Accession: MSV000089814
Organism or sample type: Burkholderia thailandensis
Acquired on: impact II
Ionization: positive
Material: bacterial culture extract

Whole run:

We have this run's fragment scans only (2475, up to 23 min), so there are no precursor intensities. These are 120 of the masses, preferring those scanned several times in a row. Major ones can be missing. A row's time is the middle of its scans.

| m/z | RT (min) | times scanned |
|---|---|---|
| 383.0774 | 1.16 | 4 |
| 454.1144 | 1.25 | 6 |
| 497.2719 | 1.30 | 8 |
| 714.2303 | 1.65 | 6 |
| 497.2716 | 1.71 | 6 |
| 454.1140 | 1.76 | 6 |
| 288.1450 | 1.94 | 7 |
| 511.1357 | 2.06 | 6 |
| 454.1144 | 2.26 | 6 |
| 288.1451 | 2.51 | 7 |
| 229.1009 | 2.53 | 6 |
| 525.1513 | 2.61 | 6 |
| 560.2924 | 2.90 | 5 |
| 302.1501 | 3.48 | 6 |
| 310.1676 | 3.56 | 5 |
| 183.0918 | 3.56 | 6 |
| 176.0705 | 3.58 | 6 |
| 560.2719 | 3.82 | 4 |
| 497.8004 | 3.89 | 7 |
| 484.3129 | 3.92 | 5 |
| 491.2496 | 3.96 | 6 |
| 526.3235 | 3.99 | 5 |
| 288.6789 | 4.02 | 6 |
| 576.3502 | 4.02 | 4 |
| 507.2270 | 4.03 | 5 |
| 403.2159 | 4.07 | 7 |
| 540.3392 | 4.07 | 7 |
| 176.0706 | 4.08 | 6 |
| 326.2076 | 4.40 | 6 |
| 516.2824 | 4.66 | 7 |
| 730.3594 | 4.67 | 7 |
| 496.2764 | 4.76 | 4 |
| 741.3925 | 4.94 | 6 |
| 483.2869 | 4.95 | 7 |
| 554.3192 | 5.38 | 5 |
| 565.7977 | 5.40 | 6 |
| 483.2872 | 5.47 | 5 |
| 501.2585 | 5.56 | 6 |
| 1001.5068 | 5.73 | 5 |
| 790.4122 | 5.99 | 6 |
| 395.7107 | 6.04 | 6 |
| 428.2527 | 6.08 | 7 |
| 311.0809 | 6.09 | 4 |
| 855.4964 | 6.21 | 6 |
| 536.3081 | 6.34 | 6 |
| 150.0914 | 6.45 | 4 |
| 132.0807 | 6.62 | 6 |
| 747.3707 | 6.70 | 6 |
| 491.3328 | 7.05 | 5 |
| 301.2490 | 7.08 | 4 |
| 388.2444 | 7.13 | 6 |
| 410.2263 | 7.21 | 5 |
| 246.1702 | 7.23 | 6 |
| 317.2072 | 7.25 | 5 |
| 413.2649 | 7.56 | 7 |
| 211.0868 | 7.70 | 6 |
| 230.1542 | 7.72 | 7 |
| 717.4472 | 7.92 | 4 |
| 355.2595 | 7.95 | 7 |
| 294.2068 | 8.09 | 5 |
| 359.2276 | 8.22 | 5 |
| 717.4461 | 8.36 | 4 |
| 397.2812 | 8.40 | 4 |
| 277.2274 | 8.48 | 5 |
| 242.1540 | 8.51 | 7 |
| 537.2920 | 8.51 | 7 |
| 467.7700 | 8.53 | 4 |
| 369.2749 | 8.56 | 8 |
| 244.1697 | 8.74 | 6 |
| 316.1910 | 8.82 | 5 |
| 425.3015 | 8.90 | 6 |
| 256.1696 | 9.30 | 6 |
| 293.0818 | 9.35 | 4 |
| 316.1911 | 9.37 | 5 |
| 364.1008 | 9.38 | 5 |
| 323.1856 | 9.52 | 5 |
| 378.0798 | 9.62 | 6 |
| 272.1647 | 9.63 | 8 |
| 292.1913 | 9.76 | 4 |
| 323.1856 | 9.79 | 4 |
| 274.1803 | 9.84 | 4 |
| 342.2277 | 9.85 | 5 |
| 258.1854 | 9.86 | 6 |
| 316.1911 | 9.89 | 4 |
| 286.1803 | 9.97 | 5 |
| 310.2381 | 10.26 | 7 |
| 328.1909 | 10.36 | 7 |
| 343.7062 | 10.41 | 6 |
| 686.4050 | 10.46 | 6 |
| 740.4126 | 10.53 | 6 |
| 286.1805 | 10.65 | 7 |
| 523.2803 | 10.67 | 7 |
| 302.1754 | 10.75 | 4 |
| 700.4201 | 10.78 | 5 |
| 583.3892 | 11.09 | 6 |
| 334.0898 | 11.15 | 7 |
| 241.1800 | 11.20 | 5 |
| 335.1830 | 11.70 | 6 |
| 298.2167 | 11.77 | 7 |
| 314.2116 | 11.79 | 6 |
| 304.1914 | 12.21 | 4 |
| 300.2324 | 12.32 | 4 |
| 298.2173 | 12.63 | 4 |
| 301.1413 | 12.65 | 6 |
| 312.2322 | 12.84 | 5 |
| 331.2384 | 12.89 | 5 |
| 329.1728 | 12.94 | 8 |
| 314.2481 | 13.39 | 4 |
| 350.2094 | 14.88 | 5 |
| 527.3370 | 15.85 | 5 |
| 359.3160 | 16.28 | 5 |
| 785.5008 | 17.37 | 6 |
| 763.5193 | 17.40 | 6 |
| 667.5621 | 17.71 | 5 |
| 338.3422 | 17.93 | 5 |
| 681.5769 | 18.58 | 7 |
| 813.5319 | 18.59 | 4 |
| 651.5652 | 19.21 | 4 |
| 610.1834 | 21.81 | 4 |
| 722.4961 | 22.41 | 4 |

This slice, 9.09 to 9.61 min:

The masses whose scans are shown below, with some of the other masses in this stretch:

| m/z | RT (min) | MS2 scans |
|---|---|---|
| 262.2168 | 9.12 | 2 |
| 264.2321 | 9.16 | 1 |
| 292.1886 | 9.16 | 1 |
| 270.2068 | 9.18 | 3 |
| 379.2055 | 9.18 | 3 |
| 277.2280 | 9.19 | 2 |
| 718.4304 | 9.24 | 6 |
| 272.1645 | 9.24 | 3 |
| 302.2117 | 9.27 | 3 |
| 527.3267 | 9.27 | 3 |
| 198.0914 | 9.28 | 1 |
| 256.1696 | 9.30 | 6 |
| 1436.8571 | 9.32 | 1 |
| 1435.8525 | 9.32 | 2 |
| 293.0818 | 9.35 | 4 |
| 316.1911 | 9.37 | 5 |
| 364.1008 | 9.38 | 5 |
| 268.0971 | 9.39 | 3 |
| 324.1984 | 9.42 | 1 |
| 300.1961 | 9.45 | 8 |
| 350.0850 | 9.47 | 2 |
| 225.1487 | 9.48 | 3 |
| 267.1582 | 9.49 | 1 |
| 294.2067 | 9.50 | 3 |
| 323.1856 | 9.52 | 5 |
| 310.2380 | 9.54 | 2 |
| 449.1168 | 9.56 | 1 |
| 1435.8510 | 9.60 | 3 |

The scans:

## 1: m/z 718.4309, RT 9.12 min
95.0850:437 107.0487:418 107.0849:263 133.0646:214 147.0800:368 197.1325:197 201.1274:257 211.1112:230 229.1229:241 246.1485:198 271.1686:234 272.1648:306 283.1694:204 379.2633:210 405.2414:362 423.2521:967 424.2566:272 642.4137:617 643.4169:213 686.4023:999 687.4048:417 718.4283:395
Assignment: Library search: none. No formula scored well. By mass alone: 147.0800 C10H11O+, 107.0487 C7H7O+, 95.0850 C7H11+.

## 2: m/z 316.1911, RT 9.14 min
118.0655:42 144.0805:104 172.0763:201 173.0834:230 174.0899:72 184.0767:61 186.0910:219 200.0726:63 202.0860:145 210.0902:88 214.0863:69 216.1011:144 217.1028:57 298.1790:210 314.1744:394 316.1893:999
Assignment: Likely formula C19H25NO3 ([M+H]+, ion C19H26NO3+). Confidence 0.98. Likely class: Quinolines and derivatives.
Peaks: 118.0655 C8H8N+ | 144.0805 C10H10N+ | 172.0763 C11H10NO+ | 173.0834 C11H11NO+• | 186.0910 C12H12NO+ | 202.0860 C12H12NO2+ | 214.0863 C13H12NO2+ | 216.1011 C13H14NO2+ | 316.1893 precursor

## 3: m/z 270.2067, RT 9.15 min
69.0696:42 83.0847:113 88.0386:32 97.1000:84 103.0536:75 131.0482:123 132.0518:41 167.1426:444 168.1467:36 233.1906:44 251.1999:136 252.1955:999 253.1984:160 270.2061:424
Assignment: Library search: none. Tentative formulas, best first: C15H28NO3+, score 0.95. If right, neutral C15H27NO3, [M+H]+. Assuming C15H28NO3+: assigned ions: 252.1955 C15H26NO2+, 167.1426 C11H19O+, 131.0482 C9H7O+, 103.0536 C8H7+, 83.0847 C6H11+, 69.0696 C5H9+. Mass differences fit H2O to 252.1955.

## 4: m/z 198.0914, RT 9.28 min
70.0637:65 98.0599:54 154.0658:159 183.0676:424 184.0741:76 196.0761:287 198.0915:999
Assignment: Likely formula C13H11NO ([M+H]+, ion C13H12NO+). Confidence 0.85.
Ranked candidates for C13H11NO [M+H]+: 2,10-dihydro-1H-acridin-9-one, O=c1c2c([nH]c3ccccc13)C=CCC2: 9% | 3-methyl-9H-carbazol-2-ol, Cc1cc2c(cc1O)[nH]c1ccccc12: 3% | something else: 88%
Peaks: 98.0599 C5H8NO+ | 154.0658 C11H8N+ loss of C2H4O | 183.0676 C12H9NO+• | 198.0915 precursor

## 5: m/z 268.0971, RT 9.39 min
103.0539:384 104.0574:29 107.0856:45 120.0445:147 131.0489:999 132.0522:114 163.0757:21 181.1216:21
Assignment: Ion formula C16H14NO3+; adduct and structure open. Confidence 0.99. Likely class: Cinnamic acids and derivatives.
Peaks: 103.0539 C8H7+ | 120.0445 C7H6NO+ | 131.0489 C9H7O+

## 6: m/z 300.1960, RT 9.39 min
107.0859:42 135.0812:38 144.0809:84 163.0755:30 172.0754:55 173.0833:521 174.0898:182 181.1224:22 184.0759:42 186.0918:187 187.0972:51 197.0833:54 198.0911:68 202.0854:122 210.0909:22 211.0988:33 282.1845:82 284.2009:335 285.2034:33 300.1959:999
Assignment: Likely formula C19H25NO2 ([M+H]+, ion C19H26NO2+). Confidence 0.96. Likely class: Quinolines and derivatives.
Ranked candidates for C19H25NO2 [M+H]+: 1-hydroxy-3-methyl-2-[(E)-non-2-enyl]quinolin-4-one, CCCCCCC=CCc1c(C)c(=O)c2ccccc2n1O: 44% | 2-[(E)-1-hydroxynon-2-enyl]-3-methyl-1H-quinolin-4-one, CCCCCCC=CC(O)c1[nH]c2ccccc2c(=O)c1C: 5% | something else: 51%
Peaks: 107.0859 C8H11+ | 135.0812 C9H11O+ | 144.0809 C10H10N+ | 163.0755 C10H11O2+ | 172.0754 C11H10NO+ | 173.0833 C11H11NO+• | 181.1224 C11H17O2+ | 184.0759 C12H10NO+ | 186.0918 C12H12NO+ | 197.0833 C13H11NO+• | 198.0911 C13H12NO+ | 202.0854 C12H12NO2+ loss of C7H14 | 282.1845 C19H24NO+ loss of H2O | 300.1959 precursor

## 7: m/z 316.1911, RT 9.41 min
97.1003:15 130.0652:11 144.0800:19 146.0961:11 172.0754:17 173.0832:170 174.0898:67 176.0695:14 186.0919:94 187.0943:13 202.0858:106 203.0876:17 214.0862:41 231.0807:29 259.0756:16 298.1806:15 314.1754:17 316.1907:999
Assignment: Level 3: related to the [M+H]+ ion of HMHQ, CCCCCCCc1[nH]c2ccccc2c(=O)c1C, with +C2H2O2 (+58.0055 Da). Likely C19H25NO3, observed as [M+H]+. The formula is firmer than the structure.
Peaks: 130.0652 C9H8N+ | 144.0800 C10H10N+ | 172.0754 C11H10NO+ | 173.0832 C11H11NO+• | 186.0919 C12H12NO+ | 202.0858 C12H12NO2+ | 316.1907 precursor

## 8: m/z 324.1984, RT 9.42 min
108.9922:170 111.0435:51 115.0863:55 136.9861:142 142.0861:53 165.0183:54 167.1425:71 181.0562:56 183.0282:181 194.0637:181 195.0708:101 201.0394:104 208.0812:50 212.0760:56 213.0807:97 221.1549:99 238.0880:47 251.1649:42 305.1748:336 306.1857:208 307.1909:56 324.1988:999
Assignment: Tentative composition C18H30NO2S+. This scan alone may not settle the call.

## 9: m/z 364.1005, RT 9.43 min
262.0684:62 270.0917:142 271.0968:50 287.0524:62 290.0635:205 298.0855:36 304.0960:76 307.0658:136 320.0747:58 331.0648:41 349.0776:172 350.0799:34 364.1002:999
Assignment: Ion formula C21H18NO3S+; adduct and structure open. Confidence 0.92.
Peaks: 262.0684 C17H12NS+ | 270.0917 C19H12NO+ loss of C2H6O2S | 287.0524 C19H11OS+ loss of C2H7NO2 | 290.0635 C18H12NOS+ loss of C3H6O2 | 298.0855 C20H12NO2+ | 304.0960 C19H14NO3+ loss of C2H4S | 307.0658 C18H13NO2S+• | 320.0747 C19H14NO2S+ loss of C2H4O | 349.0776 C20H15NO3S+• | 364.1002 precursor

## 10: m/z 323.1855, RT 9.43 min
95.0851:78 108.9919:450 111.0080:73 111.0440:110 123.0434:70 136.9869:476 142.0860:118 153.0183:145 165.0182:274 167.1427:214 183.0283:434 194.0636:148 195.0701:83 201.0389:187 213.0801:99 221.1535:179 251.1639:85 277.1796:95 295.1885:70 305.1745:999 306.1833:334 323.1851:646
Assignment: Likely formula C18H26O5 ([M+H]+, ion C18H27O5+). Confidence 0.96.
Ranked candidates for C18H26O5 [M+H]+: CCCCCCCC=C(C)C(=O)c1cc(C(=O)CCO)oc1O (in silico): 11% | something else: 89%
Peaks: 95.0851 C7H11+ | 111.0080 C5H3O3+ | 111.0440 C6H7O2+ | 123.0434 C7H7O2+ | 153.0183 C7H5O4+ | 165.0182 C8H5O4+ | 167.1427 C11H19O+ | 183.0283 C8H7O5+ | 221.1535 C14H21O2+ | 251.1639 C15H23O3+ loss of C3H4O2 | 277.1796 C17H25O3+ loss of CH2O2 | 305.1745 C18H25O4+ loss of H2O | 306.1833 C18H26O4+• | 323.1851 precursor

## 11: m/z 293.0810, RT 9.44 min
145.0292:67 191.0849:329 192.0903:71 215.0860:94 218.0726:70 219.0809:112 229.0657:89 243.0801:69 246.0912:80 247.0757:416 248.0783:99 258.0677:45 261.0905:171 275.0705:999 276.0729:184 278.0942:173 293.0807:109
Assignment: Ion formula C18H13O4+; adduct and structure open. Confidence 1.00.
Peaks: 145.0292 C9H5O2+ | 191.0849 C15H11+ | 215.0860 C17H11+ loss of CH2O4 | 219.0809 C16H11O+ loss of C2H2O3 | 229.0657 C17H9O+ loss of CH2O2 + H2O | 247.0757 C17H11O2+ loss of CH2O2 | 275.0705 C18H11O3+ loss of H2O | 293.0807 precursor

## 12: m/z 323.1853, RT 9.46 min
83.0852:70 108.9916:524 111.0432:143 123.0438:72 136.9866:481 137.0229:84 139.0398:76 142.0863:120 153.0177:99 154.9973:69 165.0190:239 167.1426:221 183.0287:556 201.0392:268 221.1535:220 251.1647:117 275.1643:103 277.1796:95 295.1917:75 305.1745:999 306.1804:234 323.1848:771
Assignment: Likely formula C18H26O5 ([M+H]+, ion C18H27O5+). Confidence 0.97.
Ranked candidates for C18H26O5 [M+H]+: CCCCCCCC=C(C)C(=O)c1cc(C(=O)CCO)oc1O (in silico): 11% | something else: 89%
Peaks: 83.0852 C6H11+ | 111.0432 C6H7O2+ | 123.0438 C7H7O2+ | 137.0229 C7H5O3+ | 139.0398 C7H7O3+ | 153.0177 C7H5O4+ | 165.0190 C8H5O4+ | 167.1426 C11H19O+ | 183.0287 C8H7O5+ | 221.1535 C14H21O2+ | 251.1647 C15H23O3+ loss of C3H4O2 | 275.1643 C17H23O3+ loss of CH4O2 | 277.1796 C17H25O3+ loss of CH2O2 | 305.1745 C18H25O4+ loss of H2O | 323.1848 precursor

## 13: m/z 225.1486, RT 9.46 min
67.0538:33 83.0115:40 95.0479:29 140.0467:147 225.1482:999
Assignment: Likely formula C13H20O3 ([M+H]+, ion C13H21O3+). Confidence 0.99. Likely class: Pyrans.
Peaks: 67.0538 C5H7+ | 140.0467 C7H8O3+• | 225.1482 precursor

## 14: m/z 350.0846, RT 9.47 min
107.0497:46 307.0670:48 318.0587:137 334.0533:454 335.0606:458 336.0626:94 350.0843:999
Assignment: Likely formula C20H15NO3S ([M+H]+, ion C20H16NO3S+). Confidence 0.72.
Peaks: 107.0497 C7H7O+ | 307.0670 C18H13NO2S+• | 318.0587 C19H12NO2S+ loss of CH4O | 334.0533 C19H12NO3S+ loss of CH4 | 335.0606 C19H13NO3S+• | 350.0843 precursor

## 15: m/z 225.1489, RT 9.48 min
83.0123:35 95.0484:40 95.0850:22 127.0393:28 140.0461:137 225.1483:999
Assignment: Likely formula C13H20O3 ([M+H]+, ion C13H21O3+). Confidence 0.99. Likely class: Pyrans.
Ranked candidates for C13H20O3 [M+H]+: Violapyrone I, CCCCCCCc1cc(O)c(C)c(=O)o1: 13% | Violapyrone B, Cc1c(O)cc(CCCCC(C)C)oc1=O: 8% | something else: 79%
Peaks: 83.0123 C4H3O2+ | 95.0484 C6H7O+ | 95.0850 C7H11+ | 127.0393 C6H7O3+ loss of C7H14 | 140.0461 C7H8O3+• | 225.1483 precursor

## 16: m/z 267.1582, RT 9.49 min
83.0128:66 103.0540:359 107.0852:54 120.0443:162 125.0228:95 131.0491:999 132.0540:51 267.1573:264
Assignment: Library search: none. Tentative formulas, best first: C15H23O4+, score 0.19. By mass alone: 107.0852 C8H11+, 103.0540 C8H7+, 83.0128 C4H3O2+.

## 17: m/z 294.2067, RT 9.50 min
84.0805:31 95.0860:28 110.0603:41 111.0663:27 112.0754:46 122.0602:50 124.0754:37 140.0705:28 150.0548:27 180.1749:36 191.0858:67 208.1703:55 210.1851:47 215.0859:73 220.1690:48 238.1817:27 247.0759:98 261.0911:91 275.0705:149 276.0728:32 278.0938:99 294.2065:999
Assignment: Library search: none. No formula scored well. By mass alone: 140.0705 C7H10NO2+, 124.0754 C7H10NO+, 122.0602 C7H8NO+, 112.0754 C6H10NO+, 110.0603 C6H8NO+, 95.0860 C7H11+, 84.0805 C5H10N+.

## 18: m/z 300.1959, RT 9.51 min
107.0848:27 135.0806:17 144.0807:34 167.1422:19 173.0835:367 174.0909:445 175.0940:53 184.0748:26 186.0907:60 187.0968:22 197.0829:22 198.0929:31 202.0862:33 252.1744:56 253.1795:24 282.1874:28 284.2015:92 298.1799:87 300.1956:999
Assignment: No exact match. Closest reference: HMHQ, CCCCCCCc1[nH]c2ccccc2c(=O)c1C ([M+H]+ 258.1852), shifted by +42.0106 (+C2H2O). Likely C19H25NO2, observed as [M+H]+. The formula is firmer than the structure.
Peaks: 144.0807 C10H10N+ | 173.0835 C11H11NO+• | 174.0909 C11H12NO+ | 184.0748 C12H10NO+ | 186.0907 C12H12NO+ | 202.0862 C12H12NO2+ loss of C7H14 | 300.1956 precursor

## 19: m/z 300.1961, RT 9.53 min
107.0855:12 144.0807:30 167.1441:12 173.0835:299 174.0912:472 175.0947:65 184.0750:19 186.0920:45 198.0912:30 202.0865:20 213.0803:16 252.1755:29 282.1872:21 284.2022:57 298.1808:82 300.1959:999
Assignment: Likely formula C19H25NO2 ([M+H]+, ion C19H26NO2+). Confidence 0.99. Likely class: Quinolines and derivatives.
Ranked candidates for C19H25NO2 [M+H]+: CCCCCCC=CCc1c(C)c(O)c2ccccc2[n+]1[O-]: 15% | 2-[(E)-1-hydroxynon-2-enyl]-3-methyl-1H-quinolin-4-one, CCCCCCC=CC(O)c1[nH]c2ccccc2c(=O)c1C: 6% | CCCCCCC1OC1Cc1[nH]c2ccccc2c(=O)c1C (in silico): 3% | CCCCCCCC(=O)Cc1[nH]c2ccccc2c(=O)c1C (in silico): 3% | something else: 73%
Peaks: 144.0807 C10H10N+ | 173.0835 C11H11NO+• | 174.0912 C11H12NO+ | 184.0750 C12H10NO+ | 186.0920 C12H12NO+ | 198.0912 C13H12NO+ | 202.0865 C12H12NO2+ loss of C7H14 | 252.1755 C18H22N+ loss of CH4O2 | 300.1959 precursor

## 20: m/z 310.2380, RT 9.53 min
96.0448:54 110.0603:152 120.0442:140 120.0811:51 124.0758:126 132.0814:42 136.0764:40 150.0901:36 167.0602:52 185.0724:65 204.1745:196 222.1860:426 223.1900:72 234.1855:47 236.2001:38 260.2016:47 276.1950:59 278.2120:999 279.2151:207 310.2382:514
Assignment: Ion formula C18H32NO3+; adduct and structure open. Confidence 0.93.
Peaks: 96.0448 C5H6NO+ | 110.0603 C6H8NO+ | 120.0442 C7H6NO+ | 120.0811 C8H10N+ | 124.0758 C7H10NO+ | 132.0814 C9H10N+ | 204.1745 C14H22N+ | 222.1860 C14H24NO+ loss of C4H8O2 | 234.1855 C15H24NO+ loss of C3H8O2 | 260.2016 C17H26NO+ | 276.1950 C17H26NO2+ | 278.2120 C17H28NO2+ loss of CH4O | 310.2382 precursor

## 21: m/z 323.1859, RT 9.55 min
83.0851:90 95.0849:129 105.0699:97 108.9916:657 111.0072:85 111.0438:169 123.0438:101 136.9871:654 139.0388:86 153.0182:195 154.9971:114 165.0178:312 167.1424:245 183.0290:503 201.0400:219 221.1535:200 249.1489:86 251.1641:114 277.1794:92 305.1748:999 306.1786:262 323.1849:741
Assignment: Likely formula C18H26O5 ([M+H]+, ion C18H27O5+). Confidence 0.97.
Ranked candidates for C18H26O5 [M+H]+: CCCCCCCC=C(C)C(=O)c1cc(C(=O)CCO)oc1O (in silico): 11% | something else: 89%
Peaks: 83.0851 C6H11+ | 95.0849 C7H11+ | 105.0699 C8H9+ | 111.0072 C5H3O3+ | 111.0438 C6H7O2+ | 123.0438 C7H7O2+ | 139.0388 C7H7O3+ | 153.0182 C7H5O4+ | 165.0178 C8H5O4+ | 167.1424 C11H19O+ | 183.0290 C8H7O5+ | 221.1535 C14H21O2+ | 249.1489 C15H21O3+ loss of C3H6O2 | 251.1641 C15H23O3+ loss of C3H4O2 | 277.1794 C17H25O3+ loss of CH2O2 | 305.1748 C18H25O4+ loss of H2O | 323.1849 precursor

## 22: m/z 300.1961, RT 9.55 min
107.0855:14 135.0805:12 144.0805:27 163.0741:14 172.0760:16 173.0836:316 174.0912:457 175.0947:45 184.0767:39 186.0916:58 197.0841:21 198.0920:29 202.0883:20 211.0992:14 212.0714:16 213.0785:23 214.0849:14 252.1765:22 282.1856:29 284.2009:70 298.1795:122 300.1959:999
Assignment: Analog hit: HMNQ | CCCCCCCCCc1[nH]c2ccccc2c(=O)c1C | [M+H]+ | delta +13.9793 | +O -H2. Formula C19H25NO2, [M+H]+. The formula is firmer than the structure.
Peaks: 144.0805 C10H10N+ | 172.0760 C11H10NO+ | 173.0836 C11H11NO+• | 174.0912 C11H12NO+ | 186.0916 C12H12NO+ | 198.0920 C13H12NO+ | 300.1959 precursor

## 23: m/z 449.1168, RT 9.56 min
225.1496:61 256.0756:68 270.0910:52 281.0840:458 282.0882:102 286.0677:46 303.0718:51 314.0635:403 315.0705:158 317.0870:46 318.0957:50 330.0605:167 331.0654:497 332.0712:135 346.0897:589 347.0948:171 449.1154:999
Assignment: Tentative composition C24H21N2O5S+. Confidence 0.70.
Peaks: 256.0756 C18H10NO+ | 270.0910 C19H12NO+ | 286.0677 C19H12NS+ | 314.0635 C20H12NOS+ | 315.0705 C20H13NOS+• | 318.0957 C20H16NOS+ | 331.0654 C20H13NO2S+• | 346.0897 C21H16NO2S+ | 449.1154 precursor

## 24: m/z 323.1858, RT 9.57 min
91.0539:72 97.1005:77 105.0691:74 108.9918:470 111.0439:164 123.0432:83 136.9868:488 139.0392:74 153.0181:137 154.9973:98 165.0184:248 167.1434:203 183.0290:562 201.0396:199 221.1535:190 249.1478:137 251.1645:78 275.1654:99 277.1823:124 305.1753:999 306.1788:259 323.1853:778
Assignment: Likely formula C18H26O5 ([M+H]+, ion C18H27O5+). Confidence 0.97.
Ranked candidates for C18H26O5 [M+H]+: CCCCCCCC=C(C)C(=O)c1cc(C(=O)CCO)oc1O (in silico): 11% | something else: 89%
Peaks: 91.0539 C7H7+ | 97.1005 C7H13+ | 105.0691 C8H9+ | 111.0439 C6H7O2+ | 123.0432 C7H7O2+ | 139.0392 C7H7O3+ | 153.0181 C7H5O4+ | 165.0184 C8H5O4+ | 167.1434 C11H19O+ | 183.0290 C8H7O5+ | 221.1535 C14H21O2+ | 249.1478 C15H21O3+ loss of C3H6O2 | 251.1645 C15H23O3+ loss of C3H4O2 | 305.1753 C18H25O4+ loss of H2O | 323.1853 precursor

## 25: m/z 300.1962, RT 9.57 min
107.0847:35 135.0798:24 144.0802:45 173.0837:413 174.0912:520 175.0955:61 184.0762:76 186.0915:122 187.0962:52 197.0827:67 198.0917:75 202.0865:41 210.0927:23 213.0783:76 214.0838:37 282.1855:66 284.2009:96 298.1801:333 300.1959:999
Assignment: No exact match. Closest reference: HMNQ, CCCCCCCCCc1[nH]c2ccccc2c(=O)c1C ([M+H]+ 286.2165), shifted by +13.9793 (+O -H2). That gives C19H25NO2 ([M+H]+). Reads as CH2 oxidized to a carbonyl. The scaffold is a hypothesis.
Peaks: 144.0802 C10H10N+ | 173.0837 C11H11NO+• | 174.0912 C11H12NO+ | 184.0762 C12H10NO+ | 186.0915 C12H12NO+ | 198.0917 C13H12NO+ | 202.0865 C12H12NO2+ loss of C7H14 | 300.1959 precursor

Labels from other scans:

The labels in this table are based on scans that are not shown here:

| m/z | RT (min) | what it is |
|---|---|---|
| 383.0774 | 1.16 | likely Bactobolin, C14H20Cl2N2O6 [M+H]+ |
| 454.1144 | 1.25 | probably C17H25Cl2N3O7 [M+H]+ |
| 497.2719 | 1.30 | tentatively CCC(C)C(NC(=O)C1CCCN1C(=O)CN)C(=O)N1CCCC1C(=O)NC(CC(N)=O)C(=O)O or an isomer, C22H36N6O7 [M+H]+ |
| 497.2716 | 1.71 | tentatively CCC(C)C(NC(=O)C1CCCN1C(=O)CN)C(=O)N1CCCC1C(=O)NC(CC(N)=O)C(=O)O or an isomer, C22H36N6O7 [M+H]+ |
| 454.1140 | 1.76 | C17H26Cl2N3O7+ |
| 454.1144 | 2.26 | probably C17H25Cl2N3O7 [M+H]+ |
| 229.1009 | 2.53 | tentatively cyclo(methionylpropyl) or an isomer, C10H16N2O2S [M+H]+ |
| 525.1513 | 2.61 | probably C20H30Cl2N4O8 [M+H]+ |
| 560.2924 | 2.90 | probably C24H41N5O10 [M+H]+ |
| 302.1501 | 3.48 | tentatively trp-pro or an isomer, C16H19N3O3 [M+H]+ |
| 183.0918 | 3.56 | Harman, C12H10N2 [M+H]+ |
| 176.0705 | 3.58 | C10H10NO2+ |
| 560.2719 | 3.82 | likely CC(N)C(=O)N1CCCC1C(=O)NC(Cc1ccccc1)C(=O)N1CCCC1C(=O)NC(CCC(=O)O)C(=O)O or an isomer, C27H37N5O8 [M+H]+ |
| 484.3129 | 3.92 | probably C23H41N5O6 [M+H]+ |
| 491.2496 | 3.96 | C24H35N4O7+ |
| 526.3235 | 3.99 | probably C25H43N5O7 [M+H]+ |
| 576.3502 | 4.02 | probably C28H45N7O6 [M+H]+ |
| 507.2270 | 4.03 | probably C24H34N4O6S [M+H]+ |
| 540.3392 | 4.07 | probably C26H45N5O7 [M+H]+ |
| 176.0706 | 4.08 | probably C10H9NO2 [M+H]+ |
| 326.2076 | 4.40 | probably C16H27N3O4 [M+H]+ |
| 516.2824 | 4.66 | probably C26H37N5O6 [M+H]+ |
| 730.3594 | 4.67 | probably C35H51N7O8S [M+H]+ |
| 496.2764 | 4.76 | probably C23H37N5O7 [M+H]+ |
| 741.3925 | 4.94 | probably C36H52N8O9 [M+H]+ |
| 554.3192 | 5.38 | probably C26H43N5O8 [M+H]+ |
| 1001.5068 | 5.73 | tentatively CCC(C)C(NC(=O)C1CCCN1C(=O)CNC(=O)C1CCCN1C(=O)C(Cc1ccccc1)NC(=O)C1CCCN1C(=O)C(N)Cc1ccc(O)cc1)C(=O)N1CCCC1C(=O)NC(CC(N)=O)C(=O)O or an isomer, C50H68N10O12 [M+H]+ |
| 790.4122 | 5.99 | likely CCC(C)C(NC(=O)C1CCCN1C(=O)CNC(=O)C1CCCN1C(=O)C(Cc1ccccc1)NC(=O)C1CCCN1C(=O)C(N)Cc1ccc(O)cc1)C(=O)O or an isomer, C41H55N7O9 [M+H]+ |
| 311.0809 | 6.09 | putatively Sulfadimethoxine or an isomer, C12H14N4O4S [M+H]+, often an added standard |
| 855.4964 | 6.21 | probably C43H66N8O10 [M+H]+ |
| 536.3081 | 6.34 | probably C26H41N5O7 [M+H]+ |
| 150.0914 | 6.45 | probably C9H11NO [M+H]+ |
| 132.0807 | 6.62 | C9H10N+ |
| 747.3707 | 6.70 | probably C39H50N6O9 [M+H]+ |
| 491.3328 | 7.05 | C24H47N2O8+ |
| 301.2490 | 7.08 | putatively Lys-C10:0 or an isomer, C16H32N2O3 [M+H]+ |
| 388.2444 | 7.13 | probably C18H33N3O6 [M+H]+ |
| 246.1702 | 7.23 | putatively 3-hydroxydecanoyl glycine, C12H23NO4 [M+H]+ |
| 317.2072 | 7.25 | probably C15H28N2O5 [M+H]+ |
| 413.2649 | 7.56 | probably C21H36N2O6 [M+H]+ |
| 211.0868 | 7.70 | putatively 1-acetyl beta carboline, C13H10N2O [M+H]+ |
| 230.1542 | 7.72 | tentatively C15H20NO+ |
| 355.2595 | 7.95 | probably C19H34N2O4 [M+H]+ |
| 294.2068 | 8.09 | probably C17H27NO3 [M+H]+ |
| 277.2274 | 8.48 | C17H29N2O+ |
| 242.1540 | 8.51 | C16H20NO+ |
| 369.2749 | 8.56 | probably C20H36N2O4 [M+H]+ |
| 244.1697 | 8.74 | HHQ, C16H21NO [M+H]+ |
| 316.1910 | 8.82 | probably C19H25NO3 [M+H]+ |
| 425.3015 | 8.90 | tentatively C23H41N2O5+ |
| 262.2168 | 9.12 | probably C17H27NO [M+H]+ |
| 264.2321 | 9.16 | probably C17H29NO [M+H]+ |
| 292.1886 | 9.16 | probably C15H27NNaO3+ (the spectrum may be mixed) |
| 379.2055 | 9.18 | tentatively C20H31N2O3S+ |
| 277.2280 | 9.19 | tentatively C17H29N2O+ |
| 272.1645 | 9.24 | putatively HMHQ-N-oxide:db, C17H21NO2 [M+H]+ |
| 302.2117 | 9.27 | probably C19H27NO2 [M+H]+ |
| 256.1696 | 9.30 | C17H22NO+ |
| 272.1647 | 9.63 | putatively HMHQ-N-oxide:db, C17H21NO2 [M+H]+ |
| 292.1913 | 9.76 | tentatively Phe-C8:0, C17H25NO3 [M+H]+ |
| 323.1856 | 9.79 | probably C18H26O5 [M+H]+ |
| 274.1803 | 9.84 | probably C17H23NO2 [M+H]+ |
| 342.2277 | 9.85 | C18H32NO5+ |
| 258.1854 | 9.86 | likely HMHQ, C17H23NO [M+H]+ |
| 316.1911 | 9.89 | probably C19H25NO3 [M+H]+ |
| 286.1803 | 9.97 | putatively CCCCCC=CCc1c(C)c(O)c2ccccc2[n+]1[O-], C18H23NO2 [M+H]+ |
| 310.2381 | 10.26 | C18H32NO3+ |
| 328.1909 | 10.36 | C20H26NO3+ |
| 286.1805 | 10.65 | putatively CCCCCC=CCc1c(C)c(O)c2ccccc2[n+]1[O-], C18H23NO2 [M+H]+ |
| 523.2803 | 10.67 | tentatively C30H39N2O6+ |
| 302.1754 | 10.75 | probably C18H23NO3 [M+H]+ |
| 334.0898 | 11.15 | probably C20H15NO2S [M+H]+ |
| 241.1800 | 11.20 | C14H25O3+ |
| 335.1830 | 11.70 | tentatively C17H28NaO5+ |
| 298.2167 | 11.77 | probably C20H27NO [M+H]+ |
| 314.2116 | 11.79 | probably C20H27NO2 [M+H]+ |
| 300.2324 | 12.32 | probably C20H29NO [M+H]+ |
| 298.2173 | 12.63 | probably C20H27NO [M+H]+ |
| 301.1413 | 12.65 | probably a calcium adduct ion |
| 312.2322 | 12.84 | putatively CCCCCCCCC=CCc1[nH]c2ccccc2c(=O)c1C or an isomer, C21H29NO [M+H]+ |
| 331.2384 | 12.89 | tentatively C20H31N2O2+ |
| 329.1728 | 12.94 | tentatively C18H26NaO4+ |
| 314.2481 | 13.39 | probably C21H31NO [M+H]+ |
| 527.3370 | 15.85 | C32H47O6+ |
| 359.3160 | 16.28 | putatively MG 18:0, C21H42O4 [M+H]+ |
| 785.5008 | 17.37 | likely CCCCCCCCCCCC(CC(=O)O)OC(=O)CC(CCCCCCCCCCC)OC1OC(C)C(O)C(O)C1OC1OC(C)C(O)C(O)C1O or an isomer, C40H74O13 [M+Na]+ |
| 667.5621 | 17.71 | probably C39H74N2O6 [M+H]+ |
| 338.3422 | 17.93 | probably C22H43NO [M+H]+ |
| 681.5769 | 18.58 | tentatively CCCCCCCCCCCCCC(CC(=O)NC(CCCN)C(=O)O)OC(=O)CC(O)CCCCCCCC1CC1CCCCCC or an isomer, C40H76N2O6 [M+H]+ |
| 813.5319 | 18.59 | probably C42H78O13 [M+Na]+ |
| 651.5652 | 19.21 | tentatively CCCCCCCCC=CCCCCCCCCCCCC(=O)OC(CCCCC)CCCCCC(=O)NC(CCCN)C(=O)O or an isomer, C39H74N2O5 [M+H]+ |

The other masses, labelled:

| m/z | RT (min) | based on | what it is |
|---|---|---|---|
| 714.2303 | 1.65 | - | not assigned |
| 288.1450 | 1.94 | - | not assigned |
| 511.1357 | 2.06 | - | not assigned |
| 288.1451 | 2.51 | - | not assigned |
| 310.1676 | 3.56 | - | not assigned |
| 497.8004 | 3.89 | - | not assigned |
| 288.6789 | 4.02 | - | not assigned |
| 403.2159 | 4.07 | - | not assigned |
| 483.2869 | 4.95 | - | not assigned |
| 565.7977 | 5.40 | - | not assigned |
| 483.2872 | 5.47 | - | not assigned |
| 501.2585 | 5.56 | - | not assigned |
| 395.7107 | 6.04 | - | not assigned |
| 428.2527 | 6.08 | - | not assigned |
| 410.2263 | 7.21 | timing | probably [M+Na]+ of the molecule that gives 388.2444 (C18H33N3O6) |
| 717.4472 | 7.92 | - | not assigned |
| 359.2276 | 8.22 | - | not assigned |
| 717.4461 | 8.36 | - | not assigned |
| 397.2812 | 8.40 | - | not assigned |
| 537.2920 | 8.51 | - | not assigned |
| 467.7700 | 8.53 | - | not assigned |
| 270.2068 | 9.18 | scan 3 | not assigned |
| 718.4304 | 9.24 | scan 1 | not assigned |
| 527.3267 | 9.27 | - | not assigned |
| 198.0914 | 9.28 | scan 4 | probably C13H11NO [M+H]+ |
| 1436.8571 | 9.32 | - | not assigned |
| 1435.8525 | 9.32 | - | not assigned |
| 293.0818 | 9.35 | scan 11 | C18H13O4+ |
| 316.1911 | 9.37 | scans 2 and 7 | probably C19H25NO3 [M+H]+ |
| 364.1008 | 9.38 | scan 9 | C21H18NO3S+ |
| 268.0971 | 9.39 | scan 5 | C16H14NO3+ |
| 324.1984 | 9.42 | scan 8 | tentatively C18H30NO2S+ |
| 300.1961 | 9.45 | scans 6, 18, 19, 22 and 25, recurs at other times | probably C19H25NO2 [M+H]+ (perhaps background, or a peak's tail) |
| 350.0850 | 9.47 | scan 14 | probably C20H15NO3S [M+H]+ |
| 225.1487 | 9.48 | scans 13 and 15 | probably C13H20O3 [M+H]+ |
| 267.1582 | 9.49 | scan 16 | not assigned |
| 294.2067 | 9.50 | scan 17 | not assigned |
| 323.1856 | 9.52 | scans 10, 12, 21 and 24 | probably C18H26O5 [M+H]+ |
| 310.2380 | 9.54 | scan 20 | C18H32NO3+ |
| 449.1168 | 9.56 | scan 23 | tentatively C24H21N2O5S+ |
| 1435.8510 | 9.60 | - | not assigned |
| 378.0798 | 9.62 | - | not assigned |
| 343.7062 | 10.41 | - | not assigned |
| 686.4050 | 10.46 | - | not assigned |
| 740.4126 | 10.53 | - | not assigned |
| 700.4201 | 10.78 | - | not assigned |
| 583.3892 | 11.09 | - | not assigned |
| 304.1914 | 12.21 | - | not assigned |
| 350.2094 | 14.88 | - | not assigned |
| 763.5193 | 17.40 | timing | probably [M+H]+ of the molecule that gives 785.5008 (C40H74O13) |
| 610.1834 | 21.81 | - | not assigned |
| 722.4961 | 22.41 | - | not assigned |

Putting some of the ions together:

- At 7.13 min, 2 masses probably come from one molecule, C18H33N3O6: 388.2444 [M+H]+ and 410.2263 [M+Na]+.
- At 17.37 min, 2 masses probably come from one molecule, likely CCCCCCCCCCCC(CC(=O)O)OC(=O)CC(CCCCCCCCCCC)OC1OC(C)C(O)C(O)C1OC1OC(C)C(O)C(O)C1O or an isomer (C40H74O13): 785.5008 [M+Na]+ and 763.5193 [M+H]+.